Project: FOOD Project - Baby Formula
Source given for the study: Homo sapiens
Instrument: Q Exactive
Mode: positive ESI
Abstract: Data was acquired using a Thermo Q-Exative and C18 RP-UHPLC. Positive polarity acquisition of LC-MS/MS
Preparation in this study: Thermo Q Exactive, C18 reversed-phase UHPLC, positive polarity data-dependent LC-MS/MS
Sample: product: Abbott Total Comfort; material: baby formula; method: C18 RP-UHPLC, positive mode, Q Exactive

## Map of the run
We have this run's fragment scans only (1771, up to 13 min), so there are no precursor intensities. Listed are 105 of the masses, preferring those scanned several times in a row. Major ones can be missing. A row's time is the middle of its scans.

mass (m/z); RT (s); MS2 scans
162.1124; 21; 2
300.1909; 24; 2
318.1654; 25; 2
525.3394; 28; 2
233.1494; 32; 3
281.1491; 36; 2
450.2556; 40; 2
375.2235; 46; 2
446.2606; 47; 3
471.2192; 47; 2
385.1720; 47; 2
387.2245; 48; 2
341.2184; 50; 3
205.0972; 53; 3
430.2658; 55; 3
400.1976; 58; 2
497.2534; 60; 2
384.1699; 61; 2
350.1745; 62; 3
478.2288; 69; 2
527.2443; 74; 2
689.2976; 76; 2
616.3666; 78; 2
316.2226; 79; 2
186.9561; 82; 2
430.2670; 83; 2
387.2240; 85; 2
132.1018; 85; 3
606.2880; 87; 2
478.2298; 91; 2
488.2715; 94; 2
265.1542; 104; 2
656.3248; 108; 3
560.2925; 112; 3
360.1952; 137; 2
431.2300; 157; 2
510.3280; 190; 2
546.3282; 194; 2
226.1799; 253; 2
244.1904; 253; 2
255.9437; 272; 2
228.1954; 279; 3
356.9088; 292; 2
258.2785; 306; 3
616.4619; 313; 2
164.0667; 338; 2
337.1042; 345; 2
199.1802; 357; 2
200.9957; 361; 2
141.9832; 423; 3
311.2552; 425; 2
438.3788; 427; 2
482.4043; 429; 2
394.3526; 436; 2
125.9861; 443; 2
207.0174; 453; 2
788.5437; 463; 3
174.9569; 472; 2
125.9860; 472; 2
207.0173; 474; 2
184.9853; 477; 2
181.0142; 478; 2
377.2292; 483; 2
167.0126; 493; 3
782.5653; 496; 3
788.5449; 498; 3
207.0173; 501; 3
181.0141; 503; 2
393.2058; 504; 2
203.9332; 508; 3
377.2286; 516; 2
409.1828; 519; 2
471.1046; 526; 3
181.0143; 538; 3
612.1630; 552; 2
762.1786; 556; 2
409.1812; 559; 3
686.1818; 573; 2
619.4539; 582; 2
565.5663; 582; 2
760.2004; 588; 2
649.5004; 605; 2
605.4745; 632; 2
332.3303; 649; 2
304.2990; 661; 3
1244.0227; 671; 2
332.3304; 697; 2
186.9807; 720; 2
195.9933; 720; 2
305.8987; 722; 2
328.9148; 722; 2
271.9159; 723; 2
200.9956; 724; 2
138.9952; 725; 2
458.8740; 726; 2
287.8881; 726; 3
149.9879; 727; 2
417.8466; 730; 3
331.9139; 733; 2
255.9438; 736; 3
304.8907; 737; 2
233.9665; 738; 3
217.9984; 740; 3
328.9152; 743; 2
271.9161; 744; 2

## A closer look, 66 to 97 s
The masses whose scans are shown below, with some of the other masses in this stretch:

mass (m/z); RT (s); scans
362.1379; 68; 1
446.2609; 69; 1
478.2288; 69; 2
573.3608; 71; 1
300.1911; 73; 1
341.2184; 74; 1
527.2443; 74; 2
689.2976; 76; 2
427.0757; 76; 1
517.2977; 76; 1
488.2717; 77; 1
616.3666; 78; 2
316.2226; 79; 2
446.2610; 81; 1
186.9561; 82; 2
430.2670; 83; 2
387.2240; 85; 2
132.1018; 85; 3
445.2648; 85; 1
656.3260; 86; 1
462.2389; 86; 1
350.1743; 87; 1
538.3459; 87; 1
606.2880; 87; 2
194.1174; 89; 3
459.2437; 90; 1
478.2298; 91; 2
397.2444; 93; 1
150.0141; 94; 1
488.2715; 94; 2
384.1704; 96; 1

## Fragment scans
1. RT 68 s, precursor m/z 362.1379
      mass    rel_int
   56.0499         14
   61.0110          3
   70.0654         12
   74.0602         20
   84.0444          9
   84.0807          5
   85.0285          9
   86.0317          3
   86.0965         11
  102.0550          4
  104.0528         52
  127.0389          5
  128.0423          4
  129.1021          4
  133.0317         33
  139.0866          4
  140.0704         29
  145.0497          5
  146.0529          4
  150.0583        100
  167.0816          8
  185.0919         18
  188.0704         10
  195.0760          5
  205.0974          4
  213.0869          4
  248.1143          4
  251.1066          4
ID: Ion C14H24N3O6S+, likely [M+H]+ of C14H23N3O6S; structure open. (p = 0.89).
Fragment ions: 205.0974 = C11H13N2O2+; 195.0760 = C9H11N2O3+; 188.0704 = C11H10NO2+; 185.0919 = C8H13N2O3+; 167.0816 = C8H11N2O2+; 150.0583 = C5H12NO2S+; 145.0497 = C6H9O4+; 140.0704 = C7H10NO2+; 139.0866 = C7H11N2O+; 133.0317 = C5H9O2S+; 129.1021 = C6H13N2O+; 127.0389 = C6H7O3+; 104.0528 = C4H10NS+; 102.0550 = C4H8NO2+; 86.0965 = C5H12N+; 85.0285 = C4H5O2+; 84.0807 = C5H10N+; 84.0444 = C4H6NO+; 74.0602 = C3H8NO+; 70.0654 = C4H8N+; 56.0499 = C3H6N+
Candidates, with the chance of each: CSCCC(NC(=O)C(NC(=O)C1CCC(=O)N1)C(C)O)C(=O)O as [M+H]+ (in silico) 0.09; Glu-Thr-Met, CSCCC(NC(=O)C(NC(=O)C(N)CCC(=O)O)C(C)O)C(=O)O as [M+H-H2O]+ 0.05; other 0.86

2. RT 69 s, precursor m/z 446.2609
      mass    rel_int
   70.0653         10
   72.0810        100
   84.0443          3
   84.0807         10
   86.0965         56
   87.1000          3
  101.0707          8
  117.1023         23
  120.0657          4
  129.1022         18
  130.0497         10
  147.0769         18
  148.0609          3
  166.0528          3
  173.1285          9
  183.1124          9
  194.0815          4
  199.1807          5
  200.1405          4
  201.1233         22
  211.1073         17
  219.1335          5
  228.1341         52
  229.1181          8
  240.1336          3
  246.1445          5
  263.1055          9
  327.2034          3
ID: Ion C19H36N5O7+, likely [M+H]+ of C19H35N5O7; structure open. (p = 0.95).
Fragment ions: 246.1445 = C10H20N3O4+; 229.1181 = C10H17N2O4+; 228.1341 = C10H18N3O3+; 219.1335 = C9H19N2O4+; 211.1073 = C10H15N2O3+; 201.1233 = C9H17N2O3+; 199.1807 = C11H23N2O+; 194.0815 = C10H12NO3+; 183.1124 = C9H15N2O2+; 173.1285 = C8H17N2O2+; 147.0769 = C5H11N2O3+; 130.0497 = C5H8NO3+; 129.1022 = C6H13N2O+; 120.0657 = C4H10NO3+; 117.1023 = C5H13N2O+; 101.0707 = C4H9N2O+; 86.0965 = C5H12N+; 84.0807 = C5H10N+; 72.0810 = C4H10N+; 70.0653 = C4H8N+
Candidates for C19H35N5O7 [M+H]+, with the chance of each: CC(C)CC(NC(=O)C(CO)NC(=O)C(CCC(N)=O)NC(=O)C(N)C(C)C)C(=O)O (in silico) 0.10; CCC(C)C(NC(=O)C(CO)NC(=O)C(CCC(N)=O)NC(=O)C(N)C(C)C)C(=O)O (in silico) 0.05; other 0.85

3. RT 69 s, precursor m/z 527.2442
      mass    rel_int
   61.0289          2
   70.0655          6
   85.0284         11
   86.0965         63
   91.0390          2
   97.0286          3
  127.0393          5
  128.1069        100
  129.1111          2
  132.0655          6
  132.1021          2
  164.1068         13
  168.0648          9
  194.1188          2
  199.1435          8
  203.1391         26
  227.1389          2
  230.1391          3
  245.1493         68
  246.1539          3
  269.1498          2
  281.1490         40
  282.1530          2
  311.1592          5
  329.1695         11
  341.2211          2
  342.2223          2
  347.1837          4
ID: Neutral losses: C12H20O10 to 203.1391. Low-mass fragments fit 164.1068 C10H14NO+, 132.0655 C5H10NO3+, 128.1069 C7H14NO+, 127.0393 C6H7O3+, 86.0965 C5H12N+, 85.0284 C4H5O2+, 70.0655 C4H8N+. Possible markers: 86.0965 (leucine or isoleucine immonium). No formula scored well. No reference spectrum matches.

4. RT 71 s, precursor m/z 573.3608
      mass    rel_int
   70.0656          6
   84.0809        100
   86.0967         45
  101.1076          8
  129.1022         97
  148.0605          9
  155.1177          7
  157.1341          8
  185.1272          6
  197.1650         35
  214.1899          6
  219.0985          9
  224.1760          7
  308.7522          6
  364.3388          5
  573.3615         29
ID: Ion formula probably C26H49N6O8+. This spectrum alone may not be enough to confirm it. (p = 0.75).
Fragment ions: 573.3615 = C26H49N6O8+ precursor; 224.1760 = C12H22N3O+; 197.1650 = C11H21N2O+; 157.1341 = C8H17N2O+; 155.1177 = C8H15N2O+; 148.0605 = C5H10NO4+; 129.1022 = C6H13N2O+; 101.1076 = C5H13N2+; 86.0967 = C5H12N+; 84.0809 = C5H10N+; 70.0656 = C4H8N+
Candidates for C26H48N6O8 [M+H]+, with the chance of each: CCC(C)C(NC(=O)C(N)CC(C)C)C(=O)NC(C(=O)NC(C(=O)NC(CCC(N)=O)C(=O)O)C(C)O)C(C)C 0.18; other 0.82

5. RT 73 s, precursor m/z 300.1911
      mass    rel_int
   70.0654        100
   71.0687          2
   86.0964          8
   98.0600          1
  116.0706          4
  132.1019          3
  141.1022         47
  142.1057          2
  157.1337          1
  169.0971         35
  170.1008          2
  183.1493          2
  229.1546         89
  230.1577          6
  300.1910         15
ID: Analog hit: diprotin A | CCC(C)C(N)C(=O)N1CCCC1C(=O)NC(C(=O)O)C(C)CC | [M+H]+ | delta -42.0470 | -C3H6. Formula C14H25N3O4, [M+H]+.
Fragment ions: 300.1910 = C14H26N3O4+ precursor; 229.1546 = C11H21N2O3+ (loss of C3H5NO); 183.1493 = C10H19N2O+; 169.0971 = C8H13N2O2+; 141.1022 = C7H13N2O+; 132.1019 = C6H14NO2+; 116.0706 = C5H10NO2+; 98.0600 = C5H8NO+; 86.0964 = C5H12N+; 70.0654 = C4H8N+

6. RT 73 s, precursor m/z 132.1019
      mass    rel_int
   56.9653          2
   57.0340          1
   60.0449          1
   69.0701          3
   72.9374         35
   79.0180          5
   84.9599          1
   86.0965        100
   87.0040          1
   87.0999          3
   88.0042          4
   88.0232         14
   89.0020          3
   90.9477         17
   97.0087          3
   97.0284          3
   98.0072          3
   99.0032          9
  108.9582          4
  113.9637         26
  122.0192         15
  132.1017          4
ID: Tentatively Leucine, CC(C)CC(N)C(=O)O or a related isomer (C6H13NO2, [M+H]+).

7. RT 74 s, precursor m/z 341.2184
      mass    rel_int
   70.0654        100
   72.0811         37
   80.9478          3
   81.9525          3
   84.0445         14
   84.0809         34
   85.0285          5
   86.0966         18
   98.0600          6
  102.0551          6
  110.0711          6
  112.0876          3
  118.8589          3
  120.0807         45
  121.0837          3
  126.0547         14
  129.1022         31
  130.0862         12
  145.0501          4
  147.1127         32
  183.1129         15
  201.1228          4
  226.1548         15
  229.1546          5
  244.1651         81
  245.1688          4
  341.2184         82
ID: Formula C16H28N4O4, ion [M+H]+. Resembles prolylprolyllysine (NCCCCC(NC(=O)C1CCCN1C(=O)C1CCCN1)C(=O)O) but not peak for peak; possibly an isomer.
Fragment ions: 341.2184 = C16H29N4O4+ precursor; 244.1651 = C11H22N3O3+ (loss of C5H7NO); 229.1546 = C11H21N2O3+; 226.1548 = C11H20N3O2+; 147.1127 = C6H15N2O2+; 130.0862 = C6H12NO2+; 129.1022 = C6H13N2O+; 126.0547 = C6H8NO2+; 120.0807 = C8H10N+; 110.0711 = C5H8N3+; 98.0600 = C5H8NO+; 86.0966 = C5H12N+; 85.0285 = C4H5O2+; 84.0809 = C5H10N+; 84.0445 = C4H6NO+; 72.0811 = C4H10N+; 70.0654 = C4H8N+

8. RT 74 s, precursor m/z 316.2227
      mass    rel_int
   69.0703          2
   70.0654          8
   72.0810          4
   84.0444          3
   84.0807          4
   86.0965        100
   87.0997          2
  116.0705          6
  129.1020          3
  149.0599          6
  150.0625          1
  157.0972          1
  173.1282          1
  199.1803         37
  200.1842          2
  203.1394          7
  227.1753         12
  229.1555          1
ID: Ion C15H30N3O4+, likely [M+H]+ of C15H29N3O4; structure open. (p = 0.98).
Fragment ions: 227.1753 = C12H23N2O2+ (loss of C3H7NO2); 203.1394 = C9H19N2O3+; 199.1803 = C11H23N2O+; 149.0599 = C9H9O2+; 116.0705 = C5H10NO2+; 86.0965 = C5H12N+; 72.0810 = C4H10N+; 70.0654 = C4H8N+

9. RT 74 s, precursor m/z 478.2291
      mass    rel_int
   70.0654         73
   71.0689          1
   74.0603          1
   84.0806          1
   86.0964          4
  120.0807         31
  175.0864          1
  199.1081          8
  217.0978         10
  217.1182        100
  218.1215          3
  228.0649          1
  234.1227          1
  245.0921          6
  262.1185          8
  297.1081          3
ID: Ion formula C22H32N5O7+; adduct and structure open. (p = 1.00).
Fragment ions: 262.1185 = C13H16N3O3+; 245.0921 = C13H13N2O3+; 217.1182 = C9H17N2O4+; 217.0978 = C12H13N2O2+; 199.1081 = C9H15N2O3+; 120.0807 = C8H10N+; 70.0654 = C4H8N+

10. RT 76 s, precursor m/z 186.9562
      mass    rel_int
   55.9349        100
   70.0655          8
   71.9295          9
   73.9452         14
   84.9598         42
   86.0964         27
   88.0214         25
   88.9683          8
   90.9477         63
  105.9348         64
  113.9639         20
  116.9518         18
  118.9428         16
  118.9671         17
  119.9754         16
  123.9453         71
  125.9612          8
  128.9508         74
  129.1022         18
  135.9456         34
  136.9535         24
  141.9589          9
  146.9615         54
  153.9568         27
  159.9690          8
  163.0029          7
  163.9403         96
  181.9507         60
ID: Likely inorganic or metal-containing ion. (p = 0.80)

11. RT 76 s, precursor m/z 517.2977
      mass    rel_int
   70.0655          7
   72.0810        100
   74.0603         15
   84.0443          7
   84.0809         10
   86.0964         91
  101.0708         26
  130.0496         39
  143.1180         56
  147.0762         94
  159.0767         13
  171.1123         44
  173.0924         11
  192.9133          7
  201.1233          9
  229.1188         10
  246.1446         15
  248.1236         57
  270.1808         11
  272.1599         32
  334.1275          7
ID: Ion C22H41N6O8+, likely [M+H]+ of C22H40N6O8; structure open. (p = 0.99).
Fragment ions: 272.1599 = C12H22N3O4+; 270.1808 = C13H24N3O3+; 248.1236 = C9H18N3O5+; 246.1446 = C10H20N3O4+; 201.1233 = C9H17N2O3+; 173.0924 = C7H13N2O3+; 171.1123 = C8H15N2O2+; 159.0767 = C6H11N2O3+; 147.0762 = C5H11N2O3+; 143.1180 = C7H15N2O+; 130.0496 = C5H8NO3+; 101.0708 = C4H9N2O+; 86.0964 = C5H12N+; 84.0809 = C5H10N+; 84.0443 = C4H6NO+; 74.0603 = C3H8NO+; 72.0810 = C4H10N+; 70.0655 = C4H8N+

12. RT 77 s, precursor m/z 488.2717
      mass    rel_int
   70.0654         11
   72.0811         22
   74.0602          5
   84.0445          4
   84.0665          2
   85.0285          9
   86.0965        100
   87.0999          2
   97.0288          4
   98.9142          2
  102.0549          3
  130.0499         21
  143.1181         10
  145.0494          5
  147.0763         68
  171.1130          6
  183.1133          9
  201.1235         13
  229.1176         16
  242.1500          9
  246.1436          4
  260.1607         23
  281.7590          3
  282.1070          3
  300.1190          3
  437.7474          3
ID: Ion C21H38N5O8+, likely [M+H]+ of C21H37N5O8; structure open. (p = 0.96).
Fragment ions: 260.1607 = C11H22N3O4+; 242.1500 = C11H20N3O3+; 229.1176 = C10H17N2O4+; 201.1235 = C9H17N2O3+; 183.1133 = C9H15N2O2+; 171.1130 = C8H15N2O2+; 147.0763 = C5H11N2O3+; 145.0494 = C6H9O4+; 143.1181 = C7H15N2O+; 130.0499 = C5H8NO3+; 86.0965 = C5H12N+; 85.0285 = C4H5O2+; 84.0445 = C4H6NO+; 74.0602 = C3H8NO+; 72.0811 = C4H10N+; 70.0654 = C4H8N+

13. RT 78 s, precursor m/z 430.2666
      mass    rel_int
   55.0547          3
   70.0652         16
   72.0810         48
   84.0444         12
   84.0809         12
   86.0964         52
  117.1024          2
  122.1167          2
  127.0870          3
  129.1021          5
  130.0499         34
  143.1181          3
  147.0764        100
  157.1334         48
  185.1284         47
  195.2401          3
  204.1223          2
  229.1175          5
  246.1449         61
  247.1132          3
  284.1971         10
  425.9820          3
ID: Ion C19H36N5O6+, likely [M+H]+ of C19H35N5O6; structure open. (p = 0.97).
Fragment ions: 284.1971 = C14H26N3O3+; 246.1449 = C10H20N3O4+; 229.1175 = C10H17N2O4+; 185.1284 = C9H17N2O2+; 157.1334 = C8H17N2O+; 147.0764 = C5H11N2O3+; 130.0499 = C5H8NO3+; 129.1021 = C6H13N2O+; 86.0964 = C5H12N+; 84.0809 = C5H10N+; 84.0444 = C4H6NO+; 72.0810 = C4H10N+; 70.0652 = C4H8N+
Candidates for C19H35N5O6 [M+H]+, with the chance of each: CCC(C)C(NC(=O)C(C)N)C(=O)NC(C(=O)NC(CCC(N)=O)C(=O)O)C(C)C (in silico) 0.06; CC(C)CC(NC(=O)C(C)N)C(=O)NC(C(=O)NC(CCC(N)=O)C(=O)O)C(C)C (in silico) 0.04; other 0.90

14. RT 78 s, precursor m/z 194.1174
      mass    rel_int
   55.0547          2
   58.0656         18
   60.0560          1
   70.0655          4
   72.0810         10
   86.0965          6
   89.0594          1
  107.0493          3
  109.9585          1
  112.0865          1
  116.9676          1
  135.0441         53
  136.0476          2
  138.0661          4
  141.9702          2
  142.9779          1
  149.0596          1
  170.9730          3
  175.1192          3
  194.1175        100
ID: Tentatively (4-carboxyphenyl)methyl-trimethylazanium, C[N+](C)(C)Cc1ccc(C(=O)O)cc1 (C11H16NO2, [M]+). (p = 0.54).
Fragment ions: 194.1175 = C11H16NO2+ precursor; 135.0441 = C8H7O2+ (loss of C3H9N); 107.0493 = C7H7O+ (loss of C4H9NO); 86.0965 = C5H12N+; 72.0810 = C4H10N+; 70.0655 = C4H8N+; 58.0656 = C3H8N+
Candidates for C11H16NO2 [M]+, with the chance of each: (4-carboxyphenyl)methyl-trimethylazanium, C[N+](C)(C)Cc1ccc(C(=O)O)cc1 0.54; (3-carboxyphenyl)methyl-trimethylazanium, C[N+](C)(C)Cc1cccc(C(=O)O)c1 0.06; other 0.40

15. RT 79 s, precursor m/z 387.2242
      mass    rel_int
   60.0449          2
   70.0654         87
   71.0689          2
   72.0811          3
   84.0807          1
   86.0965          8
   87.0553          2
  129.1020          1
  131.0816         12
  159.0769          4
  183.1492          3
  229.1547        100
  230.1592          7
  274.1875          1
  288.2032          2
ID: Ion C17H31N4O6+, likely [M+H]+ of C17H30N4O6; structure open. (p = 0.98). Likely class: Polypeptides.
Fragment ions: 229.1547 = C11H21N2O3+; 131.0816 = C5H11N2O2+; 86.0965 = C5H12N+; 70.0654 = C4H8N+
Candidates for C17H30N4O6 [M+H]+, with the chance of each: CC(C)CC(NC(=O)C1CCCN1C(=O)C(C)NC(=O)C(N)CO)C(=O)O (in silico) 0.05; CCC(C)C(NC(=O)C1CCCN1C(=O)C(C)NC(=O)C(N)CO)C(=O)O (in silico) 0.05; other 0.90

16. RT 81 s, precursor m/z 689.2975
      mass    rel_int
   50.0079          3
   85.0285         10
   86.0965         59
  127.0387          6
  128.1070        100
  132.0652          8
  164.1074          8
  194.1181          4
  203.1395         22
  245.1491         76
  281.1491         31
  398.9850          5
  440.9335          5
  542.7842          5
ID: Low-mass fragments fit 164.1074 C10H14NO+, 132.0652 C5H10NO3+, 128.1070 C7H14NO+, 86.0965 C5H12N+, 85.0285 C4H5O2+. Possible markers: 86.0965 (leucine or isoleucine immonium). Candidate ion formulas, none certain: C27H49N2O18+, score 0.32. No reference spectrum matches.

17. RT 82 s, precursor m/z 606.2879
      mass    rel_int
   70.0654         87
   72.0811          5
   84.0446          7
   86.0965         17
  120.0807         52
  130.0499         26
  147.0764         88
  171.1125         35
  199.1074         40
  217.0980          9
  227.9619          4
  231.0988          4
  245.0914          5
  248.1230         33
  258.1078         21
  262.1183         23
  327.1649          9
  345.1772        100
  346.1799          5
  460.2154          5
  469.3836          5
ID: Ion C27H40N7O9+, likely [M+H]+ of C27H39N7O9; structure open. (p = 0.99).
Fragment ions: 460.2154 = C17H30N7O8+; 345.1772 = C14H25N4O6+; 262.1183 = C13H16N3O3+; 258.1078 = C10H16N3O5+; 245.0914 = C13H13N2O3+; 217.0980 = C12H13N2O2+; 199.1074 = C9H15N2O3+; 171.1125 = C8H15N2O2+; 147.0764 = C5H11N2O3+; 130.0499 = C5H8NO3+; 120.0807 = C8H10N+; 86.0965 = C5H12N+; 84.0446 = C4H6NO+; 72.0811 = C4H10N+; 70.0654 = C4H8N+
Candidates for C27H39N7O9 [M+H]+, with the chance of each: CC(O)C(NC(=O)C1CCCN1C(=O)C(CC(N)=O)NC(=O)C(N)Cc1ccccc1)C(=O)NC(CCC(N)=O)C(=O)O (in silico) 0.20; other 0.80

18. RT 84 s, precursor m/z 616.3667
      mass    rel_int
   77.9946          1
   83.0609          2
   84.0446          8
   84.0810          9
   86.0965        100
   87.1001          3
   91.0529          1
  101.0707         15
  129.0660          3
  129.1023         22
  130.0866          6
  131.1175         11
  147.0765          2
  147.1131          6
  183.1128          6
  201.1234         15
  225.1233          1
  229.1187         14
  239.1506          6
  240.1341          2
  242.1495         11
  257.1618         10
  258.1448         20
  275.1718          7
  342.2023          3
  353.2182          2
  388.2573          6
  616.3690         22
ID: Tentatively CCC(C)C(NC(=O)C(CC(=O)O)NC(=O)C(N)CC(C)C)C(=O)NC(CCC(N)=O)C(=O)NC(CCCCN)C(=O)O or a related isomer (C27H49N7O9, [M+H]+). (p = 0.52).
Fragment ions: 616.3690 = C27H50N7O9+ precursor; 275.1718 = C11H23N4O4+; 258.1448 = C11H20N3O4+; 242.1495 = C11H20N3O3+; 239.1506 = C11H19N4O2+; 201.1234 = C9H17N2O3+; 183.1128 = C9H15N2O2+; 147.1131 = C6H15N2O2+; 131.1175 = C6H15N2O+; 130.0866 = C6H12NO2+; 129.1023 = C6H13N2O+; 101.0707 = C4H9N2O+; 86.0965 = C5H12N+; 84.0810 = C5H10N+; 84.0446 = C4H6NO+
Candidates for C27H49N7O9 [M+H]+, with the chance of each: CCC(C)C(NC(=O)C(CC(=O)O)NC(=O)C(N)CC(C)C)C(=O)NC(CCC(N)=O)C(=O)NC(CCCCN)C(=O)O 0.13; other 0.87

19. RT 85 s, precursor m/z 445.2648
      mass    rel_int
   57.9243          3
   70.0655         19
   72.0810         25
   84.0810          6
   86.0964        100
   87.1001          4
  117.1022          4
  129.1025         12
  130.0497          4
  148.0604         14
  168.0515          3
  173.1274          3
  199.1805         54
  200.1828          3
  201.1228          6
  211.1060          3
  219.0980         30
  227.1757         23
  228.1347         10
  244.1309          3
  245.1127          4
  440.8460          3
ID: Tentatively CCC(C)C(NC(=O)C(N)CC(C)C)C(=O)NC(C)C(=O)NC(CCC(=O)O)C(=O)O or a related isomer (C20H36N4O7, [M+H]+). (p = 0.52).
Fragment ions: 245.1127 = C10H17N2O5+; 228.1347 = C10H18N3O3+; 227.1757 = C12H23N2O2+; 219.0980 = C8H15N2O5+; 201.1228 = C9H17N2O3+; 199.1805 = C11H23N2O+; 148.0604 = C5H10NO4+; 129.1025 = C6H13N2O+; 86.0964 = C5H12N+; 84.0810 = C5H10N+; 72.0810 = C4H10N+; 70.0655 = C4H8N+

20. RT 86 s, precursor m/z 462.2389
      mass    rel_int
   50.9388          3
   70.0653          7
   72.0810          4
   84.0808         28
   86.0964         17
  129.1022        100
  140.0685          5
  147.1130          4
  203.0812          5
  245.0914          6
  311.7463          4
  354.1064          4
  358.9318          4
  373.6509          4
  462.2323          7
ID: Candidate ion formulas, none certain: C27H32N3O4+, score 0.68. Top candidate: [M+H]+ of C27H31N3O4. If C27H32N3O4+: peaks explained: 245.0914 C13H13N2O3+, 203.0812 C11H11N2O2+, 129.1022 C6H13N2O+, 86.0964 C5H12N+, 84.0808 C5H10N+, 70.0653 C4H8N+. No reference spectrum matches.

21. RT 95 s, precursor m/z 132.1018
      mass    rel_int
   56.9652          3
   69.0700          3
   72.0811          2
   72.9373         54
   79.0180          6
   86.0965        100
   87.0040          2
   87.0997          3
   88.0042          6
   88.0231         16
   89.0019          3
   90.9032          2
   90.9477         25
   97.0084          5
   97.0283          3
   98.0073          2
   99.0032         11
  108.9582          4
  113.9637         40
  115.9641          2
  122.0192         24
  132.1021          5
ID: Tentatively Leucine, CC(C)CC(N)C(=O)O or a related isomer (C6H13NO2, [M+H]+). Much of the strong signal is not assigned to this ion.

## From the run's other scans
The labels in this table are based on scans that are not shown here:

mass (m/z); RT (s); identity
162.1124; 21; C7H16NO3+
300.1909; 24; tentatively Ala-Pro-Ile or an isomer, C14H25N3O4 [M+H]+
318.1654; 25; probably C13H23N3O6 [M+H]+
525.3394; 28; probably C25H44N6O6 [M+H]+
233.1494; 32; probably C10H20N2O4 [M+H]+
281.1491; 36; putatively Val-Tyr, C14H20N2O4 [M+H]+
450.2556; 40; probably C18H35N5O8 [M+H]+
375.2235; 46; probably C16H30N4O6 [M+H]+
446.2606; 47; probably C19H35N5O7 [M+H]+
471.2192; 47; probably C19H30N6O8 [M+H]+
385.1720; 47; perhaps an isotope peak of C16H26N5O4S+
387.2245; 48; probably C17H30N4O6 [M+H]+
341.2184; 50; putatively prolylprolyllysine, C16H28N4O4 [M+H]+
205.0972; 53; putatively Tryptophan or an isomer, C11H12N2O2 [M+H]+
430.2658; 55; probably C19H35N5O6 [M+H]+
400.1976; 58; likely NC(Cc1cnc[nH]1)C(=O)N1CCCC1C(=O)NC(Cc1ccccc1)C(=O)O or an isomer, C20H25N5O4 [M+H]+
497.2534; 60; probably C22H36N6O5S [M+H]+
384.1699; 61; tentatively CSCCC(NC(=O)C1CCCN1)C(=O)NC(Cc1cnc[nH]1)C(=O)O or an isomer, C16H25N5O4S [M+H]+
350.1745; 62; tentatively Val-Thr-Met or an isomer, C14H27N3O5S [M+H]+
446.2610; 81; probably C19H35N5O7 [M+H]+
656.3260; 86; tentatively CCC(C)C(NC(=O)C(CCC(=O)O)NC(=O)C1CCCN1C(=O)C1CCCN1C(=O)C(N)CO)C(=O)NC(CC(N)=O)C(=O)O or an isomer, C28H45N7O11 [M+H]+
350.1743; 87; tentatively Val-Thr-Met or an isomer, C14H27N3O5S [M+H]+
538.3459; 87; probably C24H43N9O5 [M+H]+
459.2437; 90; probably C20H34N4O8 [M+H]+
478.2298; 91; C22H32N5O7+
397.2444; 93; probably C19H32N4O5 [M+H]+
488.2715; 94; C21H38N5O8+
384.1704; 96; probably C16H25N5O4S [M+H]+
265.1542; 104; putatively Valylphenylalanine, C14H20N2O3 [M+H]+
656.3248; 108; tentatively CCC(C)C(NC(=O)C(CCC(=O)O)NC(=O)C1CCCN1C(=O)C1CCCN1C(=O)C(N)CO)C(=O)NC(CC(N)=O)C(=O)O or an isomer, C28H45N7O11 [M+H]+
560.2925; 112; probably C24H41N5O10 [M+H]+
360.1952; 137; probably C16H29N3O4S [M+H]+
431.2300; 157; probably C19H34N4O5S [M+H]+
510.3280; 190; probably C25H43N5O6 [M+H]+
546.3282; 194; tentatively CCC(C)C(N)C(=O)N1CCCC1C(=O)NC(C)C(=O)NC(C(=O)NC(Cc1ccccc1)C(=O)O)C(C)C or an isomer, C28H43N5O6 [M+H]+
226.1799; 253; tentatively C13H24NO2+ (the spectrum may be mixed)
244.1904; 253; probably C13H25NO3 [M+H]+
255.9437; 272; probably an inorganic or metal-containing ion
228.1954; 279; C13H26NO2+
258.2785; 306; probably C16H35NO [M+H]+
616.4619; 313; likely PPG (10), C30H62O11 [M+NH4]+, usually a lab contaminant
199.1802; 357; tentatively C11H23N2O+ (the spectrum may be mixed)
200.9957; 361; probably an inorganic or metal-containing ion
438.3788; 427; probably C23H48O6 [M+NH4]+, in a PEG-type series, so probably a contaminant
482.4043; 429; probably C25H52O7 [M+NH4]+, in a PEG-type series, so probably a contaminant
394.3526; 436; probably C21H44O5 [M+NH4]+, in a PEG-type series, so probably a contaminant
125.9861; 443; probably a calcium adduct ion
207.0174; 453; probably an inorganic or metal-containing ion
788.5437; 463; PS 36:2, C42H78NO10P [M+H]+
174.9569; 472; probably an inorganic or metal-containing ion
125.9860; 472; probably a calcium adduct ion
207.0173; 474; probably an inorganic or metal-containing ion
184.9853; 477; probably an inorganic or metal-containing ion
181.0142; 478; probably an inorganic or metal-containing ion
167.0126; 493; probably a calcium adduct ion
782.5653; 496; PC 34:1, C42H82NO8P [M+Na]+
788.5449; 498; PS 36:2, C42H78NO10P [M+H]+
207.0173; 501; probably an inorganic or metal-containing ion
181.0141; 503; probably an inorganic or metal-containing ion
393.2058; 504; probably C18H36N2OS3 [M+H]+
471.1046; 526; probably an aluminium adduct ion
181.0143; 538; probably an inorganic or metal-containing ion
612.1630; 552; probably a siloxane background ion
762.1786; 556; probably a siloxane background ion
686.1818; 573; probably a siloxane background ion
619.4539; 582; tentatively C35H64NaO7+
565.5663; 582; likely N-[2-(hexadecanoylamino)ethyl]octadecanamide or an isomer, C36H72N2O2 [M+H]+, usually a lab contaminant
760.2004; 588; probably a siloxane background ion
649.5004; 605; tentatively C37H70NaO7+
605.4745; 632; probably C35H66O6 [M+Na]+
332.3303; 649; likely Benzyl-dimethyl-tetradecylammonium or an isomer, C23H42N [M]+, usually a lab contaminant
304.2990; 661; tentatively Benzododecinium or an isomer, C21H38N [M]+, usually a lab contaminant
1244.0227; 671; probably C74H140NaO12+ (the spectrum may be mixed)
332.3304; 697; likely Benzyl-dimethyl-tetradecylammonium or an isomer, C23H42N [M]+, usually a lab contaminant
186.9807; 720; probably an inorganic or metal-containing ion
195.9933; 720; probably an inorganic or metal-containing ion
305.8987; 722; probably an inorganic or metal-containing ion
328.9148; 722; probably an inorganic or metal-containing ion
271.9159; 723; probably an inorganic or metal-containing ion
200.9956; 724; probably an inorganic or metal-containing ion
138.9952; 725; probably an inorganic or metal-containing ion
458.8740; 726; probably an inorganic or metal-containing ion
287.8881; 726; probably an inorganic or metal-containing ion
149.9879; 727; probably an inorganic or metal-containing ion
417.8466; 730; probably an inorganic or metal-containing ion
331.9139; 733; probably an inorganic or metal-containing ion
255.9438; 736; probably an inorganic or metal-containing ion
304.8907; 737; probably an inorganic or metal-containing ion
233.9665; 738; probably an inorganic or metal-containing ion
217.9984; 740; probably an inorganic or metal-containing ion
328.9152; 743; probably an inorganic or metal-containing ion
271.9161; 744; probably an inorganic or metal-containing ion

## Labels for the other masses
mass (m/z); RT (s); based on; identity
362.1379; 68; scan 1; probably C14H23N3O6S [M+H]+
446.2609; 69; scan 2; probably C19H35N5O7 [M+H]+
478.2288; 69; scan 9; C22H32N5O7+
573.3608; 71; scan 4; tentatively C26H49N6O8+
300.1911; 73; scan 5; probably C14H25N3O4 [M+H]+
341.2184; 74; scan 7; tentatively prolylprolyllysine or an isomer, C16H28N4O4 [M+H]+
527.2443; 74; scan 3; unassigned
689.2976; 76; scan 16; unassigned
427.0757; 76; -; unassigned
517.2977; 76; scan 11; probably C22H40N6O8 [M+H]+
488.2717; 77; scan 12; probably C21H37N5O8 [M+H]+
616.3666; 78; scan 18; tentatively CCC(C)C(NC(=O)C(CC(=O)O)NC(=O)C(N)CC(C)C)C(=O)NC(CCC(N)=O)C(=O)NC(CCCCN)C(=O)O or an isomer, C27H49N7O9 [M+H]+
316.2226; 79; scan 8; probably C15H29N3O4 [M+H]+
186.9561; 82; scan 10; probably an inorganic or metal-containing ion
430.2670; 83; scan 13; probably C19H35N5O6 [M+H]+
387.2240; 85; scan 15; probably C17H30N4O6 [M+H]+
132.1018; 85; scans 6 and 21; tentatively Leucine or an isomer, C6H13NO2 [M+H]+
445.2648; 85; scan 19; tentatively CCC(C)C(NC(=O)C(N)CC(C)C)C(=O)NC(C)C(=O)NC(CCC(=O)O)C(=O)O or an isomer, C20H36N4O7 [M+H]+
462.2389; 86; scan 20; unassigned
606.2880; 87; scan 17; probably C27H39N7O9 [M+H]+
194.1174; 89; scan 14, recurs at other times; tentatively (4-carboxyphenyl)methyl-trimethylazanium, C11H16NO2 [M]+, usually a lab contaminant (perhaps background, or a peak's tail)
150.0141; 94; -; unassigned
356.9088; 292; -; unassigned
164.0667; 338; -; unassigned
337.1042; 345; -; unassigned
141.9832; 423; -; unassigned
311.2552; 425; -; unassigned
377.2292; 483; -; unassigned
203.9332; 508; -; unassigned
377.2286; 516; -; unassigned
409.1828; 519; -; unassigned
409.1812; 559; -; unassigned